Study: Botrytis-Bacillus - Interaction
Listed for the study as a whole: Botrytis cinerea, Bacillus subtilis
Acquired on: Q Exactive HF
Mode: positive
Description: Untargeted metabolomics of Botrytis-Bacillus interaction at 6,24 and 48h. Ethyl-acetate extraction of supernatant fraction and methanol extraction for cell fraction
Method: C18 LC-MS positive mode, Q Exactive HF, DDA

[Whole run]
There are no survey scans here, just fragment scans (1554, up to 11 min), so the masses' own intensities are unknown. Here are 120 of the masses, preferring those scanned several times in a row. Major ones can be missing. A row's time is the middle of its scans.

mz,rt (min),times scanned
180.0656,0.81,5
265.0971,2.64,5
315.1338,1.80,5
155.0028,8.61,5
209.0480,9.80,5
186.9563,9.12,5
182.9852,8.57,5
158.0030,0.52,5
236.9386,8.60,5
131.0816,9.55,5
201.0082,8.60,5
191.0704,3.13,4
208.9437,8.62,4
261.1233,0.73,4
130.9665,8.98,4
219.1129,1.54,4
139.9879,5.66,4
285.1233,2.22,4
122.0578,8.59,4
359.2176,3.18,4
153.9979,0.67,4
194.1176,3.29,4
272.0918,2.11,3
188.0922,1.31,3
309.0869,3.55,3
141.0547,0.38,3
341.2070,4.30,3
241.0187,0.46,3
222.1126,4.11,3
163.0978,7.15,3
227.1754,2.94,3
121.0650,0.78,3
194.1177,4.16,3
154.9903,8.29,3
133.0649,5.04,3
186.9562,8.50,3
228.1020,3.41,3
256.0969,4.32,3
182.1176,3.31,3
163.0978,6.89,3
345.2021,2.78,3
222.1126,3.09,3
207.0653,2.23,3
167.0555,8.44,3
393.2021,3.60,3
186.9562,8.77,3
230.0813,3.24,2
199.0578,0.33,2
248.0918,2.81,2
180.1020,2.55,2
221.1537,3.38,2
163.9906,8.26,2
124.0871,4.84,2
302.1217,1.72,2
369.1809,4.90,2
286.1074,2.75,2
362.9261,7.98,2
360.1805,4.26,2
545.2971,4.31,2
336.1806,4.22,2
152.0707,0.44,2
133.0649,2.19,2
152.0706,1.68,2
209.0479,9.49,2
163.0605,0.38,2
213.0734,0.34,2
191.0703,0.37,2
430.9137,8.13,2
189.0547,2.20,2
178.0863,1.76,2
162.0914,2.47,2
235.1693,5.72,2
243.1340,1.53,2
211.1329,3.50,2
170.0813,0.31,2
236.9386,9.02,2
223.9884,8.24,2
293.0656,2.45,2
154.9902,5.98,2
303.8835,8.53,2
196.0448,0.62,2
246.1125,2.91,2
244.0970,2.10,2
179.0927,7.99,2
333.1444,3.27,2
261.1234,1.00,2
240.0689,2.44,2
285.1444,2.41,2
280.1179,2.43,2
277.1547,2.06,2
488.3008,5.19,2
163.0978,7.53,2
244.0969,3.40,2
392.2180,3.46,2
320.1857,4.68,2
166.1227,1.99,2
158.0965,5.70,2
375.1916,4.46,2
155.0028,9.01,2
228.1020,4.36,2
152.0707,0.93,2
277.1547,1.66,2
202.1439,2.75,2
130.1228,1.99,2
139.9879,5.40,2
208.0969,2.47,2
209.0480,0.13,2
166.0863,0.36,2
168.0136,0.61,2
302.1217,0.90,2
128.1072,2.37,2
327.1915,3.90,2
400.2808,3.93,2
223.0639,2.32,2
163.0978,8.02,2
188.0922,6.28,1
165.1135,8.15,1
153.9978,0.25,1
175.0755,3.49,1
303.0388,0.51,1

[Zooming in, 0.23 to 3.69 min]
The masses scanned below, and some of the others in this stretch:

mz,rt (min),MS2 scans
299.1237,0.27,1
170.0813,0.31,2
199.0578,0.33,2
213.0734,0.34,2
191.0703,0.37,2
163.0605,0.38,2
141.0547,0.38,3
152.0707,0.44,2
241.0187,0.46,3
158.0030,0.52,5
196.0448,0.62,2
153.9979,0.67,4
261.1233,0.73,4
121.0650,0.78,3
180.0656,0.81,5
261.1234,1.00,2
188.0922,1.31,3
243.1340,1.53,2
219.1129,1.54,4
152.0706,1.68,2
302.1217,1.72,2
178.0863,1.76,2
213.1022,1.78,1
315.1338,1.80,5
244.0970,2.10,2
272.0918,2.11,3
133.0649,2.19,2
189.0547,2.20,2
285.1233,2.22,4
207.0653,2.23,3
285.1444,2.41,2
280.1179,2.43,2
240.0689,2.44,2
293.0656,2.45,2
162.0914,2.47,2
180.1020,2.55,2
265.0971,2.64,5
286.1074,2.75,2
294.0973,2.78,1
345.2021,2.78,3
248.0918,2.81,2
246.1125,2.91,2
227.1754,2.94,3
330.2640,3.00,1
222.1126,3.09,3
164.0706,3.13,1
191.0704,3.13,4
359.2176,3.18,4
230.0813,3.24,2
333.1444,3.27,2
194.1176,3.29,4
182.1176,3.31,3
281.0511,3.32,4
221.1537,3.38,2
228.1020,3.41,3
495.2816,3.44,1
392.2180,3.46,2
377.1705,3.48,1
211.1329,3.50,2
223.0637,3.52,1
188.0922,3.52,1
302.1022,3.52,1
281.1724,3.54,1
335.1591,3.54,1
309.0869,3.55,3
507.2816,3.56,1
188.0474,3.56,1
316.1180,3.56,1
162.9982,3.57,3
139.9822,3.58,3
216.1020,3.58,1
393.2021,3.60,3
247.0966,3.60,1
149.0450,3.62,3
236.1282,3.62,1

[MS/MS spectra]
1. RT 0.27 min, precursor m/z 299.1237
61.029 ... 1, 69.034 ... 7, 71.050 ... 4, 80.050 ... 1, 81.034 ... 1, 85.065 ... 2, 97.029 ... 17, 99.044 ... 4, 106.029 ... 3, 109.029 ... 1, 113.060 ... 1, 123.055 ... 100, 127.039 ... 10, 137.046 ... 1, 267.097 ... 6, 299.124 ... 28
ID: Ion C13H19N2O6+, likely [M]+ of C13H19N2O6; structure open. Estimated probability 0.75. Likely class: Organooxygen compounds.
Peak assignments: 299.124 C13H19N2O6+ (precursor); 267.097 C12H15N2O5+ (CH4O lost); 127.039 C6H7O3+; 123.055 C6H7N2O+; 97.029 C5H5O2+; 71.050 C4H7O+; 69.034 C4H5O+
Ranked candidates for C13H19N2O6 [M]+: COC1OC(C[n+]2cccc(C(N)=O)c2)C(O)C(O)C1O (in silico) (0.16); COC1OC(CO)C(O)C(O)C1[n+]1cccc(C(N)=O)c1 (in silico) (0.04); other (0.80)

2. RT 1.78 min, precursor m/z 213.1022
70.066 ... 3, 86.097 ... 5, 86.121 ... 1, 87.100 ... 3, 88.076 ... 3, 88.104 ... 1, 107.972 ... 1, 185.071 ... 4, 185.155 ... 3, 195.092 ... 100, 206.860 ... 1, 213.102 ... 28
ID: Ion C13H13N2O+, likely [M+H]+ of C13H12N2O; structure open. Estimated probability 0.99.
Peak assignments: 213.102 C13H13N2O+ (precursor); 195.092 C13H11N2+ (H2O lost)
Ranked candidates for C13H12N2O [M+H]+: Cordysinin C, CC(O)c1nccc2c1[nH]c1ccccc12 (0.17); 2-(9H-beta-Carbolin-1-yl)ethanol, OCCc1nccc2c1[nH]c1ccccc12 (0.05); 1-(9H-pyrido[3,4-b]indol-3-yl)ethanol, CC(O)c1cc2c(cn1)[nH]c1ccccc12 (0.03); other (0.75)

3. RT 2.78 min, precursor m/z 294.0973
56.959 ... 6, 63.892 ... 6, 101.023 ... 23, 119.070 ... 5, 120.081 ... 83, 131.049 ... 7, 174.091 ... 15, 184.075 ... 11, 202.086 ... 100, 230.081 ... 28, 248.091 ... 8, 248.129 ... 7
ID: Ion C14H16NO6+, likely [M+H]+ of C14H15NO6; structure open. Estimated probability 0.99. Likely class: Carboxylic acids and derivatives.
Peak assignments: 230.081 C13H12NO3+ (CH2O2 + H2O lost); 202.086 C12H12NO2+ (C2H4O4 lost); 184.075 C12H10NO+; 174.091 C11H12NO+; 131.049 C9H7O+; 120.081 C8H10N+; 119.070 C5H11O3+; 101.023 C4H5O3+
Ranked candidates for C14H15NO6 [M+H]+: O=C(O)CCC(=O)C(=O)NC(Cc1ccccc1)C(=O)O (in silico) (0.19); O=C(CCC(=O)C(=O)O)NC(Cc1ccccc1)C(=O)O (in silico) (0.03); other (0.78)

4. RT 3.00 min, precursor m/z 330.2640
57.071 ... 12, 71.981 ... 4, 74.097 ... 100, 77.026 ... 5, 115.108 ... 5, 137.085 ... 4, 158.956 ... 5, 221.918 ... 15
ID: Composition C18H36NO4+; not identified further. Estimated probability 0.93.
Peak assignments: 74.097 C4H12N+; 57.071 C4H9+
Ranked candidates for C18H35NO4 [M+H]+: 3-[2-carboxyethyl(dodecyl)amino]propanoic acid, CCCCCCCCCCCCN(CCC(=O)O)CCC(=O)O (0.20); other (0.80)

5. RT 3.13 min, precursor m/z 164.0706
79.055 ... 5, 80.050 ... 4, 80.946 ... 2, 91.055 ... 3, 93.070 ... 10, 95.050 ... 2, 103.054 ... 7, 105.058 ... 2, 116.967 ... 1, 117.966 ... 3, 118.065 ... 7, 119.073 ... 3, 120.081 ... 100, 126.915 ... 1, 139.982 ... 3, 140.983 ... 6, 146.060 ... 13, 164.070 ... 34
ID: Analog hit: 5-Hydroxy-2-methyl-1H-indole-3-carboxylic acid | Cc1[nH]c2ccc(O)cc2c1C(=O)O | [M+H]+ | delta -27.9949 | -CO. 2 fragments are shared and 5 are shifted. Ion C9H10NO2+, neutral C9H9NO2. Treat the relationship as a lead only.
Peak assignments: 164.070 C9H10NO2+ (precursor); 146.060 C9H8NO+ (H2O lost); 120.081 C8H10N+ (CO2 lost); 118.065 C8H8N+ (CH2O2 lost); 103.054 C8H7+ (CH3NO2 lost); 93.070 C7H9+ (C2HNO2 lost); 79.055 C6H7+ (C3H3NO2 lost)

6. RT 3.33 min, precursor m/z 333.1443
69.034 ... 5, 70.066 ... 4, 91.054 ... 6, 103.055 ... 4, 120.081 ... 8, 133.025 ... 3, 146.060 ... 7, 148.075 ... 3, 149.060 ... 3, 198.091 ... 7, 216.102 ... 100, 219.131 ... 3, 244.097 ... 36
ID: Composition C17H21N2O5+; not identified further. Estimated probability 0.96. Likely class: Carboxylic acids and derivatives.
Peak assignments: 244.097 C14H14NO3+ (C3H7NO2 lost); 216.102 C13H14NO2+; 198.091 C13H12NO+; 146.060 C9H8NO+; 120.081 C8H10N+; 91.054 C7H7+; 69.034 C4H5O+

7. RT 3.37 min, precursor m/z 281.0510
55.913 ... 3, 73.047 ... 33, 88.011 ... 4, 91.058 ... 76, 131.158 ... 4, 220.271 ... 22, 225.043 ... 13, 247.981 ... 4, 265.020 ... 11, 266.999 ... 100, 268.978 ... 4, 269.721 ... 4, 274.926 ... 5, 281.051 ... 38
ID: Reads as siloxane background ion. Estimated probability 0.95.

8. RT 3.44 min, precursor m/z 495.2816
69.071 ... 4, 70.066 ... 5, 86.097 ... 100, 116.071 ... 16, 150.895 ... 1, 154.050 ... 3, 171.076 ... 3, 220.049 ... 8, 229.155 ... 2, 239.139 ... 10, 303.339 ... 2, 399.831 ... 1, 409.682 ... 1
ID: Tentative composition C24H39N4O7+. Estimated probability 0.77.
Peak assignments: 239.139 C12H19N2O3+; 116.071 C5H10NO2+; 86.097 C5H12N+; 70.066 C4H8N+; 69.071 C5H9+

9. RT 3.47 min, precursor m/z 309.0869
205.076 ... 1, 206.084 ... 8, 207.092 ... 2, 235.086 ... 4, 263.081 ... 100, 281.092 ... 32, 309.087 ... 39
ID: Likely Flazin, O=C(O)c1cc2c([nH]c3ccccc32)c(-c2ccc(CO)o2)n1 (C17H12N2O4, [M+H]+). Estimated probability 0.76.
Peak assignments: 309.087 C17H13N2O4+ (precursor); 281.092 C16H13N2O3+ (CO lost); 263.081 C16H11N2O2+ (CH2O2 lost)
Ranked candidates for C17H12N2O4 [M+H]+: Flazin, O=C(O)c1cc2c([nH]c3ccccc32)c(-c2ccc(CO)o2)n1 (0.76); other (0.24)

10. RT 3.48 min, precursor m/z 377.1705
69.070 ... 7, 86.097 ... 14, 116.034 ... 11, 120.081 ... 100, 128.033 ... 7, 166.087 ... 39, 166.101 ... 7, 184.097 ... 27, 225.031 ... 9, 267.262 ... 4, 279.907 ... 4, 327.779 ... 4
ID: Ion C19H25N2O6+, likely [M+H]+ of C19H24N2O6; structure open. Estimated probability 0.98. Likely class: Carboxylic acids and derivatives.
Peak assignments: 184.097 C9H14NO3+; 166.087 C9H12NO2+; 120.081 C8H10N+; 116.034 C4H6NO3+; 86.097 C5H12N+; 69.070 C5H9+
Ranked candidates for C19H24N2O6 [M+H]+: CCC(C)C(NC(=O)C=CC(=O)O)C(=O)NC(Cc1ccccc1)C(=O)O (in silico) (0.10); other (0.90)

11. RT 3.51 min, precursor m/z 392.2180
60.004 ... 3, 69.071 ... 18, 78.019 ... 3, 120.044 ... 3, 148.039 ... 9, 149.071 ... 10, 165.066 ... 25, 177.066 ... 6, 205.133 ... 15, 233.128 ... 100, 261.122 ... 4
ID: Tentative composition C20H30N3O5+. Estimated probability 0.77. Likely class: Carboxylic acids and derivatives.
Peak assignments: 233.128 C13H17N2O2+; 177.066 C9H9N2O2+; 165.066 C8H9N2O2+; 149.071 C8H9N2O+; 148.039 C8H6NO2+; 69.071 C5H9+

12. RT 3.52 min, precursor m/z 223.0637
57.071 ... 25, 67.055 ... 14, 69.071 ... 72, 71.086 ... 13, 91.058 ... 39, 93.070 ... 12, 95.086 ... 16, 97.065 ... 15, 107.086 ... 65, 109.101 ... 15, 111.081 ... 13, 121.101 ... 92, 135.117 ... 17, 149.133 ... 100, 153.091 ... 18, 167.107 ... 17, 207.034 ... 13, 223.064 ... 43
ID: Small ions: 111.081 C7H11O+, 107.086 C8H11+, 97.065 C6H9O+, 95.086 C7H11+, 93.070 C7H9+, 71.086 C5H11+.

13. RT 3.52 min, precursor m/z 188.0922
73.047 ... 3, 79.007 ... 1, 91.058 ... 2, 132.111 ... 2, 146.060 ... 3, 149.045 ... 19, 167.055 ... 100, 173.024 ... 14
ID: Reads as siloxane background ion. Estimated probability 0.95.

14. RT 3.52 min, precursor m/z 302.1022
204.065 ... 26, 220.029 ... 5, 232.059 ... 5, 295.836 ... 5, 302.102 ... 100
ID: Tentative composition C16H16NO5+. Estimated probability 0.54.
Peak assignments: 302.102 C16H16NO5+ (precursor); 204.065 C11H10NO3+ (C5H6O2 lost)

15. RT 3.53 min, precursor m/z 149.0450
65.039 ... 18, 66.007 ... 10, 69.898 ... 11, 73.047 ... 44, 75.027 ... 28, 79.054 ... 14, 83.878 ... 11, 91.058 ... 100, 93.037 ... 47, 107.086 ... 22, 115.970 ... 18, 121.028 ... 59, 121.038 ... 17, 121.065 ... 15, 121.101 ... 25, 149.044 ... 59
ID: Tentative composition C5H9O5+. This scan alone may not settle the call. Much of the strong signal is not assigned to this ion.

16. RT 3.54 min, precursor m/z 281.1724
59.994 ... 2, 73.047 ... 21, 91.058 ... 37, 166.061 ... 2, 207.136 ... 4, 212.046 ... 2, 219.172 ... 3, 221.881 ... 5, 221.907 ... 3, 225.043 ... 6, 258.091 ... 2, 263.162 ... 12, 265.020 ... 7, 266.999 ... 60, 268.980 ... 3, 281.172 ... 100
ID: Reads as siloxane background ion. Estimated probability 0.95.

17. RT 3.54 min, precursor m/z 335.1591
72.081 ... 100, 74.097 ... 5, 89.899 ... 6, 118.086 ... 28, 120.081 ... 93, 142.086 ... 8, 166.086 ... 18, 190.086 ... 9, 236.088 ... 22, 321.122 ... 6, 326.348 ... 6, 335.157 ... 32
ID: Tentative composition C17H23N2O5+. Estimated probability 0.66.
Peak assignments: 190.086 C11H12NO2+; 166.086 C9H12NO2+; 142.086 C7H12NO2+; 120.081 C8H10N+; 118.086 C5H12NO2+; 74.097 C4H12N+; 72.081 C4H10N+

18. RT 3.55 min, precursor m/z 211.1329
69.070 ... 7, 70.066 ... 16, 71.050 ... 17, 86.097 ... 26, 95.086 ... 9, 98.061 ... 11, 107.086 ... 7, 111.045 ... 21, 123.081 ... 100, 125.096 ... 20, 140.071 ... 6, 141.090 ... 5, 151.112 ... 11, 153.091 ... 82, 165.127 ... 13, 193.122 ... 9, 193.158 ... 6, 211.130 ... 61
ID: Mass differences fit CH2O2 to 165.127, C2H4O2 to 151.112. Small ions: 165.127 C11H17O+, 140.071 C7H10NO2+, 125.096 C8H13O+, 123.081 C8H11O+, 111.045 C6H7O2+, 107.086 C8H11+, 95.086 C7H11+, 71.050 C4H7O+, 69.070 C5H9+.

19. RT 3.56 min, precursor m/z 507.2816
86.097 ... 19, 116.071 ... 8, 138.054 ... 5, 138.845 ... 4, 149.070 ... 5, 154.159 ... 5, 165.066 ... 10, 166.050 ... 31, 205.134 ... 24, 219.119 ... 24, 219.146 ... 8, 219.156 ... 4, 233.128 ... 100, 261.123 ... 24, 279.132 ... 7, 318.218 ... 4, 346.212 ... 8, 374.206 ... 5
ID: Tentative composition C25H39N4O7+. This ion alone may not settle the call. Estimated probability 0.80.
Peak assignments: 346.212 C19H28N3O3+; 318.218 C18H28N3O2+; 261.123 C14H17N2O3+; 233.128 C13H17N2O2+; 219.146 C8H19N4O3+; 205.134 C12H17N2O+; 166.050 C8H8NO3+; 165.066 C8H9N2O2+; 154.159 C10H20N+; 116.071 C5H10NO2+; 86.097 C5H12N+

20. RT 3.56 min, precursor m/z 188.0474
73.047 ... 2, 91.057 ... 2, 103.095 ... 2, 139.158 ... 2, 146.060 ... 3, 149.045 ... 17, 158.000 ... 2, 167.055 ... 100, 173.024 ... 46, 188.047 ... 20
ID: Reads as siloxane background ion. Estimated probability 0.95.

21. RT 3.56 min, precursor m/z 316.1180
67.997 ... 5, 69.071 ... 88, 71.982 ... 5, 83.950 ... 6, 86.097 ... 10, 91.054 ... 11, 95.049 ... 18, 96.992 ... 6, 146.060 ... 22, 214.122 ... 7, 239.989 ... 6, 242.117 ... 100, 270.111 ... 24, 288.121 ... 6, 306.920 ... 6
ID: Ion C17H18NO5+, likely [M+H]+ of C17H17NO5; structure open. Estimated probability 0.81.
Peak assignments: 242.117 C15H16NO2+ (C2H2O3 lost); 146.060 C9H8NO+; 96.992 C4HO3+; 95.049 C6H7O+; 91.054 C7H7+; 86.097 C5H12N+; 69.071 C5H9+
Ranked candidates for C17H17NO5 [M+H]+: O=C(O)C(Cc1ccccc1)N1C(=O)C2C3CCC(O3)C2C1=O (0.34); CC1(C)C2CCC1(C(=O)Nc1ccc3c(c1)OCO3)C(=O)C2=O (0.06); other (0.60)

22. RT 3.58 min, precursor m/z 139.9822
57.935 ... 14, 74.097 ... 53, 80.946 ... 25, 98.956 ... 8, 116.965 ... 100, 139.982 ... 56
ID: Reads as inorganic or metal-containing ion. Estimated probability 0.65.

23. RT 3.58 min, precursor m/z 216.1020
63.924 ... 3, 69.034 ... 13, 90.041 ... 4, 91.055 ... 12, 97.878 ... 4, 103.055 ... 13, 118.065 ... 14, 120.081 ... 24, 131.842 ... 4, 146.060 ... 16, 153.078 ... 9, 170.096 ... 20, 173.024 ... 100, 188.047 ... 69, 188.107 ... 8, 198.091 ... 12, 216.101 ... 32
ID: Tentative composition C13H14NO2+. Much of the strong signal is not assigned to this ion.

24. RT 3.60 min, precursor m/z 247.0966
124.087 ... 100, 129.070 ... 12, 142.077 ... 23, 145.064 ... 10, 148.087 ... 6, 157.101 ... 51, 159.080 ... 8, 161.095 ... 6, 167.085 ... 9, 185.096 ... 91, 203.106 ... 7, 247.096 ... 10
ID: Composition C14H15O4+; not identified further. Estimated probability 1.00.
Peak assignments: 247.096 C14H15O4+ (precursor); 203.106 C13H15O2+ (CO2 lost); 185.096 C13H13O+ (CH2O3 lost); 167.085 C13H11+ (CH4O4 lost); 161.095 C11H13O+ (C3H2O3 lost); 159.080 C11H11O+ (C3H4O3 lost); 157.101 C12H13+ (C2H2O4 lost); 145.064 C10H9O+; 129.070 C10H9+

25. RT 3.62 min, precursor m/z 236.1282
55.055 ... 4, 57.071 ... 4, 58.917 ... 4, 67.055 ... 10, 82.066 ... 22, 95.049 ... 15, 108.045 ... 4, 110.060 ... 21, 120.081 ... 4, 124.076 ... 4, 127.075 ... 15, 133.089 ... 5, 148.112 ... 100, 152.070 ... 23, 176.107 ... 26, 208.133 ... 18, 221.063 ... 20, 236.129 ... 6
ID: Ion C13H18NO3+, likely [M+H]+ of C13H17NO3; structure open. Estimated probability 0.83.
Peak assignments: 236.129 C13H18NO3+ (precursor); 208.133 C12H18NO2+ (CO lost); 176.107 C11H14NO+ (C2H4O2 lost); 152.070 C8H10NO2+ (C5H8O lost); 148.112 C10H14N+ (C3H4O3 lost); 127.075 C7H11O2+; 124.076 C7H10NO+; 110.060 C6H8NO+; 108.045 C6H6NO+; 95.049 C6H7O+; 82.066 C5H8N+; 67.055 C5H7+; 55.055 C4H7+

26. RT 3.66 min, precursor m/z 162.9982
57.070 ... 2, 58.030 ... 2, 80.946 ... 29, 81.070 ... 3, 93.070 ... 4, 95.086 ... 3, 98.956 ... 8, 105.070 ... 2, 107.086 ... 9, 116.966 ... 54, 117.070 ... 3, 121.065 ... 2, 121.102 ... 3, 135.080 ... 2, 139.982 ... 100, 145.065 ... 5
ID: Reads as inorganic or metal-containing ion. This scan alone may not settle the call. Estimated probability 0.78.

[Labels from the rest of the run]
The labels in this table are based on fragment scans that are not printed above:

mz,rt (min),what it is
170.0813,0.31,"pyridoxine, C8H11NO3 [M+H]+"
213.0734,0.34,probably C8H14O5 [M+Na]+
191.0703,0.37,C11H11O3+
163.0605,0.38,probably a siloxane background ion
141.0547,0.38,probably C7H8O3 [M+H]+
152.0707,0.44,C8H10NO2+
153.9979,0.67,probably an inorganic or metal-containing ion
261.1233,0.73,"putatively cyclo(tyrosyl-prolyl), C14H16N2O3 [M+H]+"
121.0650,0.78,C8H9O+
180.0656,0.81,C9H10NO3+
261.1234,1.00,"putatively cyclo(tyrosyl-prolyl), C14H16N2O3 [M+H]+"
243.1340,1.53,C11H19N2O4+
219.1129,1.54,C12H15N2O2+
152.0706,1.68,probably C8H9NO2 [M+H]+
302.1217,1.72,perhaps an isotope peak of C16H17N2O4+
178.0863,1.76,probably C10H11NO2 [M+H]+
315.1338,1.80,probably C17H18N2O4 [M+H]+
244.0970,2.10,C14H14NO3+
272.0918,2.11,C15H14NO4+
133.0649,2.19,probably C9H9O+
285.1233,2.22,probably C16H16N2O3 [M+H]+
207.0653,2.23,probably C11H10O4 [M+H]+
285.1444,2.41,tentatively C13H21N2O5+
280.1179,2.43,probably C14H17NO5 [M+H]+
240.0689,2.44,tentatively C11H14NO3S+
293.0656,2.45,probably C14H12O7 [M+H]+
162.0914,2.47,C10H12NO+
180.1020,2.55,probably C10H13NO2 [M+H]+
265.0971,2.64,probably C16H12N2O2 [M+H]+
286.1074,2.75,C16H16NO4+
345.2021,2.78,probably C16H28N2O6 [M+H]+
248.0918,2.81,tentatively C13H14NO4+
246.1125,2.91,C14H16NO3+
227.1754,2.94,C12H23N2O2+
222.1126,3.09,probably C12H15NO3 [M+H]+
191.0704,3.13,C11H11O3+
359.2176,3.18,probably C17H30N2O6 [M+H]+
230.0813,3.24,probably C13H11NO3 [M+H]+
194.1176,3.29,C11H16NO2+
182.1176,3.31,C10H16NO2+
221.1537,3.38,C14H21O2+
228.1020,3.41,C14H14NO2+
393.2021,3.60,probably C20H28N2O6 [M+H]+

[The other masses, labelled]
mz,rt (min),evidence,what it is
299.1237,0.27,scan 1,probably C13H19N2O6 [M]+
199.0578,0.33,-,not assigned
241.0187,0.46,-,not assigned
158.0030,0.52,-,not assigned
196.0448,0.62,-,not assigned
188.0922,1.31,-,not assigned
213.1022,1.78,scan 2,probably C13H12N2O [M+H]+
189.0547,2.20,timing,probably [M+H-H2O]+ of the molecule that gives 207.0653 (C11H10O4)
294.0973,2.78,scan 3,probably C14H15NO6 [M+H]+
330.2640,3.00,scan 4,C18H36NO4+
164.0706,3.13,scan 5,probably C9H9NO2 [M+H]+
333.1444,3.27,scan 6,C17H21N2O5+
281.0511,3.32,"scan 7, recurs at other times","probably a siloxane background ion (perhaps background, or a peak's tail)"
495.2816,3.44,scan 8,tentatively C24H39N4O7+
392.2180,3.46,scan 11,tentatively C20H30N3O5+
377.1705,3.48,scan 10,probably C19H24N2O6 [M+H]+
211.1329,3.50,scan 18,not assigned
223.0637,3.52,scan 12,not assigned
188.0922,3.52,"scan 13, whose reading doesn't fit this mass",not assigned
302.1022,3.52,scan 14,tentatively C16H16NO5+
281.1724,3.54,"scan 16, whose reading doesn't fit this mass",not assigned
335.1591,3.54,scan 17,tentatively C17H23N2O5+
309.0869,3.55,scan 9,"likely Flazin, C17H12N2O4 [M+H]+"
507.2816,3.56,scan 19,tentatively C25H39N4O7+
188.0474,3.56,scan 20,probably a siloxane background ion
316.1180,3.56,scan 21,probably C17H17NO5 [M+H]+
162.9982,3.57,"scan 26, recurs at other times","probably an inorganic or metal-containing ion (perhaps background, or a peak's tail)"
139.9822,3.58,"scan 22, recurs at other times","probably an inorganic or metal-containing ion (perhaps background, or a peak's tail)"
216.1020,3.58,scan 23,tentatively C13H14NO2+ (the spectrum may be mixed)
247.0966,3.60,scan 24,C14H15O4+
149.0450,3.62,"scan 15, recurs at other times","tentatively C5H9O5+ (the spectrum may be mixed) (perhaps background, or a peak's tail)"
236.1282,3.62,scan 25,probably C13H17NO3 [M+H]+

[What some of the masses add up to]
- At 2.23 min, 2 masses probably come from one molecule, C11H10O4: 207.0653 [M+H]+ and 189.0547 [M+H-H2O]+.